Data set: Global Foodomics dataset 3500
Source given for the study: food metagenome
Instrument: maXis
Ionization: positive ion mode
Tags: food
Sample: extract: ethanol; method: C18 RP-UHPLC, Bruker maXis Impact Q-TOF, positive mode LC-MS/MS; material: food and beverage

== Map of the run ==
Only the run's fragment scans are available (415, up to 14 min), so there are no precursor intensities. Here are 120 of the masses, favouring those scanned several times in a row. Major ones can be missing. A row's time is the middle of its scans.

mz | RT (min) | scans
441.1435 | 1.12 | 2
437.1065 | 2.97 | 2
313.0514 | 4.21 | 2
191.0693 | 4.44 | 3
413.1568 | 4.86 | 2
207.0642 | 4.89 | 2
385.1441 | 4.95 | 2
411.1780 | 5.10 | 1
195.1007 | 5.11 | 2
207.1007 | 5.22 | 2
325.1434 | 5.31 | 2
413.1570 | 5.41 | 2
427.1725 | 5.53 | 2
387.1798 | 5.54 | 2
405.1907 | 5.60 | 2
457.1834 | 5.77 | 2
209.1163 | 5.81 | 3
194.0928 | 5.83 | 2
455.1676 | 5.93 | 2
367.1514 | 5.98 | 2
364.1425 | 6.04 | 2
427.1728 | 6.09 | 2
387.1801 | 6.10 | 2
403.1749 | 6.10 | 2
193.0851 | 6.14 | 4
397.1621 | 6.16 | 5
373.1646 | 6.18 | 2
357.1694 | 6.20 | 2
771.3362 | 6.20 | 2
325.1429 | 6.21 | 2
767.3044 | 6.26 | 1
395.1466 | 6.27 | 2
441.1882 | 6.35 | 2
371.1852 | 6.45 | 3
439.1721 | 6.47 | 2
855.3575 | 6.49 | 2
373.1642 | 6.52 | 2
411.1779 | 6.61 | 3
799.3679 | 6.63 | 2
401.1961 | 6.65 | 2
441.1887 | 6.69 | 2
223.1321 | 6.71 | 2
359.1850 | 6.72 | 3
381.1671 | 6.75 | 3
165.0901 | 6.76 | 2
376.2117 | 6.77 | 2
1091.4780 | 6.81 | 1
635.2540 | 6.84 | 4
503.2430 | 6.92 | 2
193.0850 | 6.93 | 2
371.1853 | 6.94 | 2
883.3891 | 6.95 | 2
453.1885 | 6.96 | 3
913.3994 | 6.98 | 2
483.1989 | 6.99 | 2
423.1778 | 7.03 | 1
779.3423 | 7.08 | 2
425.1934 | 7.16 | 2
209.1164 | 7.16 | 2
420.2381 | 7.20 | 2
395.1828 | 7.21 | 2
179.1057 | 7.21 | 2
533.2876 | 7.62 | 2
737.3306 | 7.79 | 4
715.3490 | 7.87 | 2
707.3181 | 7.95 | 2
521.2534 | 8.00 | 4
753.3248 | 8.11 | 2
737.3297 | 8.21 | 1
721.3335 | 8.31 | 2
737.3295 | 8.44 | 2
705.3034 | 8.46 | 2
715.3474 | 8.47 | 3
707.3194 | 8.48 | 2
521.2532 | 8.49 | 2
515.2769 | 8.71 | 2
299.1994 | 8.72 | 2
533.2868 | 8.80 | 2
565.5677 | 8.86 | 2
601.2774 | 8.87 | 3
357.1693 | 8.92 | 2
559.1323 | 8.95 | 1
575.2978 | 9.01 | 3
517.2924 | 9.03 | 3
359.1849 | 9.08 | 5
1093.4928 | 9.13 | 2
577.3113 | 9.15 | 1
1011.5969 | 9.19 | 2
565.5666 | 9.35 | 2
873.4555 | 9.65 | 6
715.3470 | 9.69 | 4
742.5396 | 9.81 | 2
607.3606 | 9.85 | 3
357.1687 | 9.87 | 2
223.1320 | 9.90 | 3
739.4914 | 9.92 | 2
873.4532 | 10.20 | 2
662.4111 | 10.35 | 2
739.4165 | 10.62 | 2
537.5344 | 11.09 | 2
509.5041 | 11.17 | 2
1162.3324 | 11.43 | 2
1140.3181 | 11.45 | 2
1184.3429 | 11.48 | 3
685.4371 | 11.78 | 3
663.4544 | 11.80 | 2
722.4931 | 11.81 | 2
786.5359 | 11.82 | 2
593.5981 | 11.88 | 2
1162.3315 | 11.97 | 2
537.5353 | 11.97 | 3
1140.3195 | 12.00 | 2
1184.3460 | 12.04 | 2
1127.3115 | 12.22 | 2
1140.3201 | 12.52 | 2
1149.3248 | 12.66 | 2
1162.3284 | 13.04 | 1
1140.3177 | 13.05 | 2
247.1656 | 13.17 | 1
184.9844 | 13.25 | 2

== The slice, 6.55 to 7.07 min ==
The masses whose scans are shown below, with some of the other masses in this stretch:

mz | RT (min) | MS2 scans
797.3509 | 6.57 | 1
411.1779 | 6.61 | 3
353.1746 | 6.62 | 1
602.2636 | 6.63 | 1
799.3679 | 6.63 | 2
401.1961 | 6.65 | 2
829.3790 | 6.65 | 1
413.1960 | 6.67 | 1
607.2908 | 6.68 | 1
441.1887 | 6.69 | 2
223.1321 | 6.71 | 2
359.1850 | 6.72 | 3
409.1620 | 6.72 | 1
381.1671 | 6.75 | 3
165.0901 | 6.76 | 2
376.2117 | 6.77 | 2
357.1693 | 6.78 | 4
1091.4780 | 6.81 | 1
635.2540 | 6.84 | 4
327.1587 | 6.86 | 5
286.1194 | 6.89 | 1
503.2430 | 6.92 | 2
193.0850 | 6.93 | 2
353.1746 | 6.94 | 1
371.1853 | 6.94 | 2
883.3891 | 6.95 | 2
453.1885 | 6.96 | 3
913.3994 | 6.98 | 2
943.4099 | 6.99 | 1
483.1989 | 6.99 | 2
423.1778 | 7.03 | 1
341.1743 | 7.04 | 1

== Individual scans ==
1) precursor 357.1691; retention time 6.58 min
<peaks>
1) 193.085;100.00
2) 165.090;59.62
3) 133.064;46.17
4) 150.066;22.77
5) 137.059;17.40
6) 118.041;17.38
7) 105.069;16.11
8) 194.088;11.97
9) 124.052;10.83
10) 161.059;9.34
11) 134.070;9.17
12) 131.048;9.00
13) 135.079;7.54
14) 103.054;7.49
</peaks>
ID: C21H26O6, seen as [M+H-H2O]+. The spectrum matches 4-[2-(2,6-dimethoxy-4-prop-2-enylphenoxy)-1-hydroxypropyl]-2-methoxyphenol, COc1cc(CC=C)cc(OC)c1OC(C)C(O)c1ccc(O)c(OC)c1 (MSI level 2). (Lignans, neolignans and related compounds).
Peak assignments: 193.085 C11H13O3+ from *Oc1c(OC)cc(CC=C)cc1OC; 165.090 C10H13O2+ loss of C11H12O3; 161.059 C10H9O2+ loss of C11H16O3; 150.066 C9H10O2+•; 137.059 C8H9O2+; 135.079 C9H11O+; 133.064 C9H9O+; 131.048 C9H7O+; 124.052 C7H8O2+•; 118.041 C8H6O+•; 105.069 C8H9+; 103.054 C8H7+

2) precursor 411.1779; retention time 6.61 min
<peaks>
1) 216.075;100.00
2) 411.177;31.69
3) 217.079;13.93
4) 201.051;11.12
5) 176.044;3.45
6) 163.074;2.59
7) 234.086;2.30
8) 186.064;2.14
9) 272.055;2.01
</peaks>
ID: C22H28NaO6+; most likely C22H28O6 as [M+Na]+. No structure assigned.
Peak assignments: 411.177 precursor; 216.075 C11H13NaO3+•; 201.051 C10H10NaO3+

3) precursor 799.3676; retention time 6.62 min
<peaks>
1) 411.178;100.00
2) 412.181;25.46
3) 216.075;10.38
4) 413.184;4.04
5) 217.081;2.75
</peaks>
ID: Ion formula probably C44H56NaO12+.
Peak assignments: 216.075 C11H13NaO3+•

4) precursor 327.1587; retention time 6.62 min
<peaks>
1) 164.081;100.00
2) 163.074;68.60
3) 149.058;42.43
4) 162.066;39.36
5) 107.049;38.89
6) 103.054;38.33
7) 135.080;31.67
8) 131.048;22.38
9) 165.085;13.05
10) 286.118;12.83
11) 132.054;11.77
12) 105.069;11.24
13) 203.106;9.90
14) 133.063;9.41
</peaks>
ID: Composition C20H23O4+; not identified further.
Peak assignments: 286.118 C17H18O4+•; 203.106 C13H15O2+ loss of C7H8O2; 164.081 C10H12O2+•; 163.074 C10H11O2+ loss of C10H12O2; 162.066 C10H10O2+•; 149.058 C9H9O2+ loss of C11H14O2; 135.080 C9H11O+ loss of C11H12O3; 131.048 C9H7O+ loss of C11H16O3; 107.049 C7H7O+; 105.069 C8H9+; 103.054 C8H7+

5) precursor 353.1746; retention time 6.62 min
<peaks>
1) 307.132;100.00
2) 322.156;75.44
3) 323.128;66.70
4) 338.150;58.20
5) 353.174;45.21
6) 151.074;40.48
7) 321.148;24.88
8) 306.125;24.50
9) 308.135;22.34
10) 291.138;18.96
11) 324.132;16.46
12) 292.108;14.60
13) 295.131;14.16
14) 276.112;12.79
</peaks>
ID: Composition C22H25O4+; not identified further.
Peak assignments: 353.174 precursor; 338.150 C21H22O4+•; 323.128 C20H19O4+ loss of C2H6; 322.156 C21H22O3+•; 321.148 C21H21O3+ loss of CH4O; 307.132 C20H19O3+ loss of C2H6O; 306.125 C20H18O3+•; 295.131 C19H19O3+ loss of C3H6O; 292.108 C19H16O3+•; 291.138 C20H19O2+ loss of C2H6O2; 276.112 C19H16O2+•; 151.074 C9H11O2+
Chance of each structure: COc1ccc(C2=C(C)C(C)C(O)c3cc(OC)c(OC)cc32)cc1OC as [M+H-H2O]+ (in silico) (5%); COc1ccc(-c2c(C)c(C)cc3cc(OC)c(OC)cc23)cc1OC as [M+H]+ (3%); COc1ccc(C2=C(C)C(C)(O)Cc3cc(OC)c(OC)cc32)cc1OC as [M+H-H2O]+ (in silico) (3%); COc1ccc(-c2c(C)cc3cc(OC)c(OC)cc3c2C)cc1OC as [M+H]+ (3%); other (86%)

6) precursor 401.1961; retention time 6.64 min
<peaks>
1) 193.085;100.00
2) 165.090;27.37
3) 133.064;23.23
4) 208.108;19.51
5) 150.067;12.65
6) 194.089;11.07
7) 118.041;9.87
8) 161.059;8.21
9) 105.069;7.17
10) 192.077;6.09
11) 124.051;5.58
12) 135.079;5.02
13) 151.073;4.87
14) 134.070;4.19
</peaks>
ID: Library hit: 2-(4-Allyl-2,6-dimethoxyphenoxy)-1-(3,4,5-trimethoxyphenyl)-1-propanol; C23H30O7; [M+H-H2O]+; c1(CC=C)cc(OC)c(OC(C)C(O)c2cc(OC)c(OC)c(OC)c2)c(OC)c1. Stereochemistry is not determined. Class: Lignans, neolignans and related compounds.
Peak assignments: 208.108 C12H16O3+•; 193.085 C11H13O3+ from *Oc1c(OC)cc(CC=C)cc1OC; 165.090 C10H13O2+; 161.059 C10H9O2+; 150.067 C9H10O2+•; 135.079 C9H11O+; 133.064 C9H9O+; 105.069 C8H9+

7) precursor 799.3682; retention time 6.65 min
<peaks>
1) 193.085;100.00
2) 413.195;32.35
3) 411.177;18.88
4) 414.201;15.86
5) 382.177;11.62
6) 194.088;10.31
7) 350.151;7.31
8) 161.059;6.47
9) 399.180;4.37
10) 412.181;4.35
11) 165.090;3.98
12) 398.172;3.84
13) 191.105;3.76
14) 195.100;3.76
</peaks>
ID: C44H56NaO12+; most likely C22H28O6 as [2M+Na]+. No structure assigned. This ion alone may not settle the call.
Peak assignments: 413.195 C24H29O6+; 399.180 C23H27O6+; 382.177 C23H26O5+•; 193.085 C11H13O3+; 161.059 C10H9O2+

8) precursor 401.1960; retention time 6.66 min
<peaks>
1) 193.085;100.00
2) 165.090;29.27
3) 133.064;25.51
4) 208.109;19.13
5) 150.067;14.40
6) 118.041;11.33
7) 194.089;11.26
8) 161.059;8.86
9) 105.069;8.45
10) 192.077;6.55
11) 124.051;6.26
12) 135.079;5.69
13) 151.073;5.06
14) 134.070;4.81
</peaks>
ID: Neutral formula C23H30O7 ([M+H-H2O]+); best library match 2-(4-Allyl-2,6-dimethoxyphenoxy)-1-(3,4,5-trimethoxyphenyl)-1-propanol, SMILES C=CCc1cc(OC)c(OC(C)C(O)c2cc(OC)c(OC)c(OC)c2)c(OC)c1. Compound class: Lignans, neolignans and related compounds.
Peak assignments: 208.109 C12H16O3+•; 193.085 C11H13O3+ from *Oc1c(OC)cc(CC=C)cc1OC; 165.090 C10H13O2+; 161.059 C10H9O2+; 150.067 C9H10O2+•; 135.079 C9H11O+; 133.064 C9H9O+; 118.041 C8H6O+•; 105.069 C8H9+

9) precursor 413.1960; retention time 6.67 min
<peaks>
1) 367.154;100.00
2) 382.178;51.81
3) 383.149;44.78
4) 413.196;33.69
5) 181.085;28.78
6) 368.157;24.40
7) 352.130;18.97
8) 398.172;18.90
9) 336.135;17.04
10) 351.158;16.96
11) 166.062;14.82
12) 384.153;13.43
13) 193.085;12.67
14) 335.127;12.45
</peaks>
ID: Composition C24H29O6+; not identified further.
Peak assignments: 413.196 precursor; 398.172 C23H26O6+•; 383.149 C22H23O6+ loss of C2H6; 382.178 C23H26O5+•; 367.154 C22H23O5+ loss of C2H6O; 352.130 C21H20O5+•; 351.158 C22H23O4+ loss of C2H6O2; 336.135 C21H20O4+•; 335.127 C21H19O4+; 193.085 C11H13O3+; 181.085 C10H13O3+; 166.062 C9H10O3+•

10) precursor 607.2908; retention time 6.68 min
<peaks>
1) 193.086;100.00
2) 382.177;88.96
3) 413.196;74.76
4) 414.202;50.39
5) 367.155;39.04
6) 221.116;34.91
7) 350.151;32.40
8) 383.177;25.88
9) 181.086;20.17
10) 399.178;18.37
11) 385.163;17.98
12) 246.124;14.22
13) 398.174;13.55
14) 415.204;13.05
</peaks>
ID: Ion formula probably C35H43O9+.
Peak assignments: 414.202 C24H30O6+•; 413.196 C24H29O6+ loss of C11H14O3; 399.178 C23H27O6+; 385.163 C22H25O6+; 382.177 C23H26O5+•; 350.151 C22H22O4+•; 246.124 C15H18O3+•; 221.116 C13H17O3+; 193.086 C11H13O3+

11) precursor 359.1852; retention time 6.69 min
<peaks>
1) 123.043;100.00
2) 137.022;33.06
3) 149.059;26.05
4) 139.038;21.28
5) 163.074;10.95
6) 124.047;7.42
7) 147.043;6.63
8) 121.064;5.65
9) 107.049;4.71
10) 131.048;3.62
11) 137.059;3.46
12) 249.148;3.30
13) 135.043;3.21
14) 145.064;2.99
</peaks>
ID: Malabaricone C, O=C(CCCCCCCCc1ccc(O)c(O)c1)c1c(O)cccc1O or a close isomer (C21H26O5, [M+H]+).
Peak assignments: 163.074 C10H11O2+ loss of C11H16O3; 149.059 C9H9O2+; 147.043 C9H7O2+; 139.038 C7H7O3+; 137.022 C7H5O3+; 123.043 C7H7O2+; 121.064 C8H9O+; 107.049 C7H7O+
Chance of each structure for C21H26O5 [M+H]+: Malabaricone C, O=C(CCCCCCCCc1ccc(O)c(O)c1)c1c(O)cccc1O (28%); other (72%)

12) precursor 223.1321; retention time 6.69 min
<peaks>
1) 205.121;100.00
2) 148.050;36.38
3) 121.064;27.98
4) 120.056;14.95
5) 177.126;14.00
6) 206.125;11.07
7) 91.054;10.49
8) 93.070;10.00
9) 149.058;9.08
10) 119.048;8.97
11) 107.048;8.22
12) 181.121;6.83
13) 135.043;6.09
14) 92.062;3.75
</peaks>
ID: C13H19O3+; most likely C13H18O3 as [M+H]+. No structure assigned.
Peak assignments: 205.121 C13H17O2+ loss of H2O; 181.121 C11H17O2+ loss of C2H2O; 177.126 C12H17O+ loss of CH2O2; 148.050 C9H8O2+•; 135.043 C8H7O2+ loss of C5H12O; 121.064 C8H9O+ loss of C5H10O2; 120.056 C8H8O+•; 119.048 C8H7O+ loss of C5H12O2; 107.048 C7H7O+ loss of C6H12O2; 93.070 C7H9+ loss of C6H10O3; 91.054 C7H7+ loss of C6H12O3
Chance of each structure for C13H18O3 [M+H]+: 1-(2,6-dihydroxy-4-pentylphenyl)ethanone, CCCCCc1cc(O)c(C(C)=O)c(O)c1 (4%); 2-hydroxy-3-methyl-5-(3-methylbutyl)benzoic acid, Cc1cc(CCC(C)C)cc(C(=O)O)c1O (4%); 1-(2,4-dihydroxy-3-pentylphenyl)ethanone, CCCCCc1c(O)ccc(C(C)=O)c1O (3%); other (89%)

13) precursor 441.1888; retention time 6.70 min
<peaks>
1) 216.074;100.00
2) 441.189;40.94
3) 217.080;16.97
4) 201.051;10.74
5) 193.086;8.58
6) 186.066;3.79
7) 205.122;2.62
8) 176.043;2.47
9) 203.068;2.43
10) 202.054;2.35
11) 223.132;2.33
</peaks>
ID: [M+Na]+, C23H30O7, C=CCc1cc(OC)c(OC(C)C(O)c2cc(OC)c(OC)c(OC)c2)c(OC)c1, 2-(4-Allyl-2,6-dimethoxyphenoxy)-1-(3,4,5-trimethoxyphenyl)-1-propanol [level 2]. Class: Lignans, neolignans and related compounds.
Peak assignments: 441.189 precursor; 216.074 C11H13NaO3+•; 203.068 C12H11O3+; 201.051 C10H10NaO3+

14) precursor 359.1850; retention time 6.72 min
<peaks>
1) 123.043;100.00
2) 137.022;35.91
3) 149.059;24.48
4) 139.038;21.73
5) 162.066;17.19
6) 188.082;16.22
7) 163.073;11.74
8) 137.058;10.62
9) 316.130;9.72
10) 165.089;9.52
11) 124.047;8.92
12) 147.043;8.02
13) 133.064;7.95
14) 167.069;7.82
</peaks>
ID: Likely Malabaricone C, O=C(CCCCCCCCc1ccc(O)c(O)c1)c1c(O)cccc1O or a close isomer (C21H26O5, [M+H]+).
Peak assignments: 188.082 C12H12O2+•; 167.069 C9H11O3+ loss of C12H16O2; 165.089 C10H13O2+ loss of C11H14O3; 163.073 C10H11O2+ loss of C11H16O3; 162.066 C10H10O2+•; 149.059 C9H9O2+; 147.043 C9H7O2+; 139.038 C7H7O3+; 137.058 C8H9O2+; 137.022 C7H5O3+; 133.064 C9H9O+; 123.043 C7H7O2+
Chance of each structure for C21H26O5 [M+H]+: Malabaricone C, O=C(CCCCCCCCc1ccc(O)c(O)c1)c1c(O)cccc1O (27%); other (73%)

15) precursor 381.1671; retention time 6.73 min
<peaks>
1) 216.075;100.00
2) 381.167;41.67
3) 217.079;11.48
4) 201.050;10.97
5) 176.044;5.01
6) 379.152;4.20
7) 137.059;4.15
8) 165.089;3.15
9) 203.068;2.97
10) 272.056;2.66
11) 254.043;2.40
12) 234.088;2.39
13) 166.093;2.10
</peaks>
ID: Elutes with scan 11, and the two masses fit one molecule, C21H26O5, as [M+H]+ there and [M+Na]+ here. Without that clue: [M+Na]+ of C21H26O5; a weak lead is C=CCc1cc(OC)c(OC(C)Cc2ccc(O)c(OC)c2)c(OC)c1 or something close to it.
Peak assignments: 381.167 precursor; 216.075 C11H13NaO3+•; 201.050 C10H10NaO3+ loss of C11H16O2; 137.059 C8H9O2+
Chance of each structure for C21H26O5 [M+Na]+: C=CCc1cc(OC)c(OC(C)Cc2ccc(O)c(OC)c2)c(OC)c1 (40%); C=CCc1cc(OC)c(OC(C)C(O)c2cccc(OC)c2)c(OC)c1 (in silico) (5%); other (55%)

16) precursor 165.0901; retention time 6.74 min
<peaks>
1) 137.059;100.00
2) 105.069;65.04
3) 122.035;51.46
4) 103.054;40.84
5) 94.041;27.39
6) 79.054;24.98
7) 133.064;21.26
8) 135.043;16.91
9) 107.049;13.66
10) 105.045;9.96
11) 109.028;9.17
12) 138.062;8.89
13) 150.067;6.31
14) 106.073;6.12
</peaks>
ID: Formula C10H12O2, ion [M+H]+. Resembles Isoeugenol (O(C)c1cc(C=CC)ccc1O) but not peak for peak; possibly an isomer. Belongs to Benzenoids > Phenols.
Peak assignments: 137.059 C8H9O2+ loss of C2H4; 135.043 C8H7O2+ loss of C2H6; 122.035 C7H6O2+•; 107.049 C7H7O+ loss of C3H6O; 103.054 C8H7+ loss of C2H6O2; 94.041 C6H6O+•; 79.054 C6H7+ loss of C4H6O2

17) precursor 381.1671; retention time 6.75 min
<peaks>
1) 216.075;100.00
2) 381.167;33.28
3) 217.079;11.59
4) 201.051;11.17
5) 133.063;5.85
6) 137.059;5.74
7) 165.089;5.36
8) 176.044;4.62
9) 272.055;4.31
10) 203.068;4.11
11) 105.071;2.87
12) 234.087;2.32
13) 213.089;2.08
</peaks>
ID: Comes out with scan 11, and together they fit one molecule, C21H26O5, as [M+H]+ there and [M+Na]+ here. From this scan alone: [M+Na]+ of C21H26O5; a weak lead is C=CCc1cc(OC)c(OC(C)Cc2ccc(O)c(OC)c2)c(OC)c1 or something close to it.
Peak assignments: 381.167 precursor; 216.075 C11H13NaO3+•; 201.051 C10H10NaO3+ loss of C11H16O2; 165.089 C10H13O2+; 137.059 C8H9O2+; 133.063 C9H9O+
Chance of each structure for C21H26O5 [M+Na]+: C=CCc1cc(OC)c(OC(C)Cc2ccc(O)c(OC)c2)c(OC)c1 (40%); C=CCc1cc(OC)c(OC(C)C(O)c2cccc(OC)c2)c(OC)c1 (in silico) (5%); other (55%)

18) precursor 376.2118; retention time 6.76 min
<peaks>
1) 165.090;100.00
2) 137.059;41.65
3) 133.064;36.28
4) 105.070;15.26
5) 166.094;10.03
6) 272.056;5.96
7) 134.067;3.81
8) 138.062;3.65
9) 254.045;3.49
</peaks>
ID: Tentatively C=CCc1cc(OC)c(OC(C)Cc2ccc(O)c(OC)c2)c(OC)c1 (C21H26O5, [M+NH4]+). Likely class: Phenols.
Peak assignments: 165.090 C10H13O2+; 137.059 C8H9O2+; 133.064 C9H9O+; 105.070 C8H9+
Chance of each structure for C21H26O5 [M+NH4]+: C=CCc1cc(OC)c(OC(C)Cc2ccc(O)c(OC)c2)c(OC)c1 (65%); other (35%)

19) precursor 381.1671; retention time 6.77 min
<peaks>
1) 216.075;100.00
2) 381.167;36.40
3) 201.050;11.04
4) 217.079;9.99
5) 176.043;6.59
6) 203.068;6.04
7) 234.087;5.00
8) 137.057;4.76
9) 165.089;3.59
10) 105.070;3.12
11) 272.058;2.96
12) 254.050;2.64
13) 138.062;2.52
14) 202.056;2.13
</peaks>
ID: Comes out with scan 11, and together they fit one molecule, C21H26O5, as [M+H]+ there and [M+Na]+ here. Going by this scan only: [M+Na]+ of C21H26O5; a weak lead is C=CCc1cc(OC)c(OC(C)Cc2ccc(O)c(OC)c2)c(OC)c1 or something close to it.
Peak assignments: 381.167 precursor; 216.075 C11H13NaO3+•; 203.068 C10H12NaO3+ loss of C11H14O2; 201.050 C10H10NaO3+ loss of C11H16O2; 137.057 C6H10NaO2+
Chance of each structure for C21H26O5 [M+Na]+: C=CCc1cc(OC)c(OC(C)Cc2ccc(O)c(OC)c2)c(OC)c1 (40%); C=CCc1cc(OC)c(OC(C)C(O)c2cccc(OC)c2)c(OC)c1 (in silico) (5%); other (55%)

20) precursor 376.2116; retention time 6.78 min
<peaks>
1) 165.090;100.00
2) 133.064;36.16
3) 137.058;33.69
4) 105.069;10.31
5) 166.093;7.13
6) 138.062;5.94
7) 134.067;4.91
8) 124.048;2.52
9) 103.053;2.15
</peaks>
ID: Tentatively C=CCc1cc(OC)c(OC(C)Cc2ccc(O)c(OC)c2)c(OC)c1 (C21H26O5, [M+NH4]+). Likely class: Phenols.
Peak assignments: 165.090 C10H13O2+; 137.058 C8H9O2+; 133.064 C9H9O+; 105.069 C8H9+
Chance of each structure for C21H26O5 [M+NH4]+: C=CCc1cc(OC)c(OC(C)Cc2ccc(O)c(OC)c2)c(OC)c1 (65%); other (35%)

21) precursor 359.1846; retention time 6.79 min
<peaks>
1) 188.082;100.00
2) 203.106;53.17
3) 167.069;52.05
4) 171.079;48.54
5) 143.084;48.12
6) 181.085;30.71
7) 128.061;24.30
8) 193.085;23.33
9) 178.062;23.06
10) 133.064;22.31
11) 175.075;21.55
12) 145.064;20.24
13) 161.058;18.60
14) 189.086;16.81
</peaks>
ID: C21H27O5+; most likely C21H26O5 as [M+H]+. No structure assigned.
Peak assignments: 203.106 C13H15O2+ loss of C8H12O3; 193.085 C11H13O3+ loss of C10H14O2; 188.082 C12H12O2+•; 181.085 C10H13O3+ loss of C11H14O2; 178.062 C10H10O3+•; 175.075 C11H11O2+ loss of C10H16O3; 171.079 C12H11O+ loss of C9H16O4; 167.069 C9H11O3+ loss of C12H16O2; 161.058 C10H9O2+ loss of C11H18O3; 145.064 C10H9O+; 143.084 C11H11+; 133.064 C9H9O+; 128.061 C10H8+•

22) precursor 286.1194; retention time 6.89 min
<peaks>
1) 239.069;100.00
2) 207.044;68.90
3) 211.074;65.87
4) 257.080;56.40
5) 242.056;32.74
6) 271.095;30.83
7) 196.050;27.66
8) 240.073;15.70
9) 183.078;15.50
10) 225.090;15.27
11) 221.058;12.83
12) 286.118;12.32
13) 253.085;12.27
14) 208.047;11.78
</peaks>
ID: Formula candidates: C13H21NO4P+ 0.32; C15H16N3O3+ 0.08. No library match.

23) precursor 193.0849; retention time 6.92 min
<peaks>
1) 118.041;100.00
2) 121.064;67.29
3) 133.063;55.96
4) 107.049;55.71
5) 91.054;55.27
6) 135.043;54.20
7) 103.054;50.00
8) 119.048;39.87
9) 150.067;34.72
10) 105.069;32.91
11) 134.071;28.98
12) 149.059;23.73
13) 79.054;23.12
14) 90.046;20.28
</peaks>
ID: Composition C11H13O3+; not identified further.
Peak assignments: 150.067 C9H10O2+•; 149.059 C9H9O2+ loss of C2H4O; 135.043 C8H7O2+ loss of C3H6O; 134.071 C9H10O+•; 133.063 C9H9O+ loss of C2H4O2; 121.064 C8H9O+ loss of C3H4O2; 119.048 C8H7O+ loss of C3H6O2; 118.041 C8H6O+•; 107.049 C7H7O+ loss of C4H6O2; 105.069 C8H9+ loss of C3H4O3; 103.054 C8H7+ loss of C3H6O3; 91.054 C7H7+ loss of C4H6O3; 90.046 C7H6+•; 79.054 C6H7+ loss of C5H6O3
Chance of each structure for C11H12O3 [M+H]+: 2-(3,4-dimethoxyphenyl)prop-2-enal, C=C(C=O)c1ccc(OC)c(OC)c1 (15%); other (85%)

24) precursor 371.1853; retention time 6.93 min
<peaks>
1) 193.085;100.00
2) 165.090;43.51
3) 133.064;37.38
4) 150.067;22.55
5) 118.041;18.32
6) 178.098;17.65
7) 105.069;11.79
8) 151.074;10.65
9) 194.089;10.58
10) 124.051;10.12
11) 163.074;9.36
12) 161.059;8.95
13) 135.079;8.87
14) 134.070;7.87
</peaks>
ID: Tentatively C=CCc1cc(OC)c(OC(C)C(O)c2ccc(OC)c(OC)c2)c(OC)c1 (C22H28O6, [M+H-H2O]+).
Peak assignments: 193.085 C11H13O3+ loss of C11H14O2; 178.098 C11H14O2+•; 165.090 C10H13O2+; 163.074 C10H11O2+; 161.059 C10H9O2+; 151.074 C9H11O2+; 150.067 C9H10O2+•; 135.079 C9H11O+; 133.064 C9H9O+; 124.051 C7H8O2+•; 118.041 C8H6O+•; 105.069 C8H9+
Chance of each structure for C22H28O6 [M+H-H2O]+: C=CCc1cc(OC)c(OC(C)C(O)c2ccc(OC)c(OC)c2)c(OC)c1 (56%); C=CCc1cc(OC)c(OC(C)C(OC)c2ccc(O)c(OC)c2)c(OC)c1 (11%); other (33%)

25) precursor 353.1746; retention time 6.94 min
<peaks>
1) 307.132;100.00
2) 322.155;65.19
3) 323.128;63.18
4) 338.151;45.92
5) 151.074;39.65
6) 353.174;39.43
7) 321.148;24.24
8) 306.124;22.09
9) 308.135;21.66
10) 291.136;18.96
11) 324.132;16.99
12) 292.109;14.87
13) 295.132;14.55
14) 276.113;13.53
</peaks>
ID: Composition C22H25O4+; not identified further.
Peak assignments: 353.174 precursor; 338.151 C21H22O4+•; 323.128 C20H19O4+ loss of C2H6; 322.155 C21H22O3+•; 321.148 C21H21O3+ loss of CH4O; 307.132 C20H19O3+ loss of C2H6O; 306.124 C20H18O3+•; 295.132 C19H19O3+ loss of C3H6O; 292.109 C19H16O3+•; 291.136 C20H19O2+ loss of C2H6O2; 276.113 C19H16O2+•; 151.074 C9H11O2+
Chance of each structure: COc1ccc(C2=C(C)C(C)C(O)c3cc(OC)c(OC)cc32)cc1OC as [M+H-H2O]+ (in silico) (5%); COc1ccc(-c2c(C)c(C)cc3cc(OC)c(OC)cc23)cc1OC as [M+H]+ (3%); COc1ccc(C2=C(C)C(C)(O)Cc3cc(OC)c(OC)cc32)cc1OC as [M+H-H2O]+ (in silico) (3%); COc1ccc(-c2c(C)cc3cc(OC)c(OC)cc3c2C)cc1OC as [M+H]+ (3%); other (86%)

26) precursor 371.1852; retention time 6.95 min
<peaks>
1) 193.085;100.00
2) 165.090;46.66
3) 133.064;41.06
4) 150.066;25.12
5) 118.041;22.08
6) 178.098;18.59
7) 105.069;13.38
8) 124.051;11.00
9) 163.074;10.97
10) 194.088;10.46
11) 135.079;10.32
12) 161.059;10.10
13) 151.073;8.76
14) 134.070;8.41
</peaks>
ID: Tentatively C=CCc1cc(OC)c(OC(C)C(O)c2ccc(OC)c(OC)c2)c(OC)c1 (C22H28O6, [M+H-H2O]+).
Peak assignments: 193.085 C11H13O3+ loss of C11H14O2; 178.098 C11H14O2+•; 165.090 C10H13O2+; 163.074 C10H11O2+; 161.059 C10H9O2+; 150.066 C9H10O2+•; 135.079 C9H11O+; 133.064 C9H9O+; 124.051 C7H8O2+•; 118.041 C8H6O+•; 105.069 C8H9+
Chance of each structure for C22H28O6 [M+H-H2O]+: C=CCc1cc(OC)c(OC(C)C(O)c2ccc(OC)c(OC)c2)c(OC)c1 (56%); C=CCc1cc(OC)c(OC(C)C(OC)c2ccc(O)c(OC)c2)c(OC)c1 (11%); other (33%)

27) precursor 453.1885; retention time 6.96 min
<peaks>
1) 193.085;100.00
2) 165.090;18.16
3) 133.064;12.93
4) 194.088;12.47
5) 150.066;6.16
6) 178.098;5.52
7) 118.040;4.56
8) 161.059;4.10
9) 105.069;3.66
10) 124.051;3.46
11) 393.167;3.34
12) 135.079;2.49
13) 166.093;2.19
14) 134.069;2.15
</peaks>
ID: C24H30O7, seen as [M+Na]+. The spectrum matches 2-(4-Allyl-2,6-dimethoxyphenoxy)-1-(3,4-dimethoxyphenyl)propyl acetate, C=CCc1cc(OC)c(OC(C)C(OC(C)=O)c2ccc(OC)c(OC)c2)c(OC)c1 (MSI level 2). Regioisomers cannot be ruled out by MS2. Compound class: Benzenoids > Benzene and substituted derivatives.
Peak assignments: 193.085 C11H13O3+ from *Oc1c(OC)cc(CC=C)cc1OC; 165.090 C10H13O2+; 161.059 C10H9O2+; 135.079 C9H11O+; 133.064 C9H9O+; 105.069 C8H9+

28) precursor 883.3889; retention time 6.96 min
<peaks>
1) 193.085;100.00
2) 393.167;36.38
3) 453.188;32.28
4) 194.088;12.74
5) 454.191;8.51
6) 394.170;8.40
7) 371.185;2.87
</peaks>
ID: Elutes with scan 27, and the two masses fit one molecule, C24H30O7, as [M+Na]+ there and [2M+Na]+ here. The ion is then C48H60NaO14+.
Peak assignments: 193.085 C11H13O3+

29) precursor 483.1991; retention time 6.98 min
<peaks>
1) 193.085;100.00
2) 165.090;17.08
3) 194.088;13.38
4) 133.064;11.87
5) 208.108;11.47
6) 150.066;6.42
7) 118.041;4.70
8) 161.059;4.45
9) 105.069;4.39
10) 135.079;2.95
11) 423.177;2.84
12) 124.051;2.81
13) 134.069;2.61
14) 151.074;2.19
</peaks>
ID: Composition C25H32NaO8+; not identified further. Likely class: Benzene and substituted derivatives.
Peak assignments: 208.108 C12H16O3+•; 193.085 C11H13O3+; 165.090 C10H13O2+; 161.059 C10H9O2+; 133.064 C9H9O+; 105.069 C8H9+

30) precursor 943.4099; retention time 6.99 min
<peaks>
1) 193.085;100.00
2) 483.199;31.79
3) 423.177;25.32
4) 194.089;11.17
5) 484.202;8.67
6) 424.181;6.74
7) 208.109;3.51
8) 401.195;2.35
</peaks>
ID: Tentatively C=CCc1cc(OC)c(OC(C)C(OC(C)=O)c2cc(OC)c(OC)c(OC)c2)c(OC)c1 (C25H32O8, [2M+Na]+). Likely class: Benzene and substituted derivatives. This ion alone may not settle the call.
Peak assignments: 193.085 C11H13O3+

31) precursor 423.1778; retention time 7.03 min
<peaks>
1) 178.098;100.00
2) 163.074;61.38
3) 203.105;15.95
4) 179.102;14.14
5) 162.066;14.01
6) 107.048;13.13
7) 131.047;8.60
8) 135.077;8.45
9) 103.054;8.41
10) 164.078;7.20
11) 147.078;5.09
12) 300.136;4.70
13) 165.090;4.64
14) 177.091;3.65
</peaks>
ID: Small ions: 103.054 C8H7+. Formula candidates: C23H28NaO6+ 0.15. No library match.

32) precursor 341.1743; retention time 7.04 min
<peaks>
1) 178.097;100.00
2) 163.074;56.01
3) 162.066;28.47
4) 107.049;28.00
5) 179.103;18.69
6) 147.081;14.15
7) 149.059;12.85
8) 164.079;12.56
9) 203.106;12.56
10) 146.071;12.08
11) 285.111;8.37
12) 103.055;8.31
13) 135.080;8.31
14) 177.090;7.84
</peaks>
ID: Composition C21H25O4+; not identified further.
Peak assignments: 285.111 C17H17O4+ loss of C4H8; 203.106 C13H15O2+ loss of C8H10O2; 178.097 C11H14O2+•; 177.090 C11H13O2+ loss of C10H12O2; 163.074 C10H11O2+ loss of C11H14O2; 162.066 C10H10O2+•; 149.059 C9H9O2+ loss of C12H16O2; 147.081 C10H11O+ loss of C11H14O3; 146.071 C10H10O+•; 135.080 C9H11O+; 107.049 C7H7O+; 103.055 C8H7+

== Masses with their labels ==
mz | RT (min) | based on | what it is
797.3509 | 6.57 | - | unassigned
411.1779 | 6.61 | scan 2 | probably C22H28O6 [M+Na]+
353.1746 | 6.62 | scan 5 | C22H25O4+
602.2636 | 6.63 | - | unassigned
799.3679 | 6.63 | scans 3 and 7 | probably C22H28O6 [2M+Na]+
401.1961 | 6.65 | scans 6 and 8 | putatively 2-(4-Allyl-2,6-dimethoxyphenoxy)-1-(3,4,5-trimethoxyphenyl)-1-propanol, C23H30O7 [M+H-H2O]+
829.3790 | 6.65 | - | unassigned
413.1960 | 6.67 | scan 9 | C24H29O6+
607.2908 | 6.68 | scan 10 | tentatively C35H43O9+
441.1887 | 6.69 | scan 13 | putatively 2-(4-Allyl-2,6-dimethoxyphenoxy)-1-(3,4,5-trimethoxyphenyl)-1-propanol, C23H30O7 [M+Na]+
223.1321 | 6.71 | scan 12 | probably C13H18O3 [M+H]+
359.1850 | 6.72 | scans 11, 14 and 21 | Malabaricone C or an isomer, C21H26O5 [M+H]+
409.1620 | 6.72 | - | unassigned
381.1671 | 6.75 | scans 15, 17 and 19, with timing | tentatively C=CCc1cc(OC)c(OC(C)Cc2ccc(O)c(OC)c2)c(OC)c1 or an isomer, C21H26O5 [M+Na]+, though it may just be [M+Na]+ of the molecule that gives 359.1850 (Malabaricone C or an isomer)
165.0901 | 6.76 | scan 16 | tentatively Isoeugenol or an isomer, C10H12O2 [M+H]+
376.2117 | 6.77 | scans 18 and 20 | tentatively C=CCc1cc(OC)c(OC(C)Cc2ccc(O)c(OC)c2)c(OC)c1, C21H26O5 [M+NH4]+
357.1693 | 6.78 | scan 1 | putatively 4-[2-(2,6-dimethoxy-4-prop-2-enylphenoxy)-1-hydroxypropyl]-2-methoxyphenol, C21H26O6 [M+H-H2O]+
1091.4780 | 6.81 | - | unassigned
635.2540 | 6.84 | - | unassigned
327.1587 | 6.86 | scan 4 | C20H23O4+
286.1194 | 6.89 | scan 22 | unassigned
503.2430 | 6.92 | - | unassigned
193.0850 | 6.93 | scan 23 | C11H13O3+
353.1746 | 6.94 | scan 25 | C22H25O4+
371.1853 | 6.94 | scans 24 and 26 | tentatively C=CCc1cc(OC)c(OC(C)C(O)c2ccc(OC)c(OC)c2)c(OC)c1, C22H28O6 [M+H-H2O]+
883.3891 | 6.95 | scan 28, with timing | probably [2M+Na]+ of the molecule that gives 453.1885 (C24H30O7)
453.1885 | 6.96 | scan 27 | putatively 2-(4-Allyl-2,6-dimethoxyphenoxy)-1-(3,4-dimethoxyphenyl)propyl acetate, C24H30O7 [M+Na]+
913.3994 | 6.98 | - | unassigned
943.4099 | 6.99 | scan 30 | tentatively C=CCc1cc(OC)c(OC(C)C(OC(C)=O)c2cc(OC)c(OC)c(OC)c2)c(OC)c1, C25H32O8 [2M+Na]+
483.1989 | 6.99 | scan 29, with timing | probably [M+Na]+ of the molecule that gives 943.4099 (C25H32O8)
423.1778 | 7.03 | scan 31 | unassigned
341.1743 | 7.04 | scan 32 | C21H25O4+

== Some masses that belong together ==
- At 6.96 min, 2 masses probably come from one molecule, putatively 2-(4-Allyl-2,6-dimethoxyphenoxy)-1-(3,4-dimethoxyphenyl)propyl acetate (C24H30O7): 453.1885 [M+Na]+ and 883.3891 [2M+Na]+.
- At 6.99 min, 2 masses probably come from one molecule, tentatively C=CCc1cc(OC)c(OC(C)C(OC(C)=O)c2cc(OC)c(OC)c(OC)c2)c(OC)c1 (C25H32O8): 943.4099 [2M+Na]+ and 483.1989 [M+Na]+.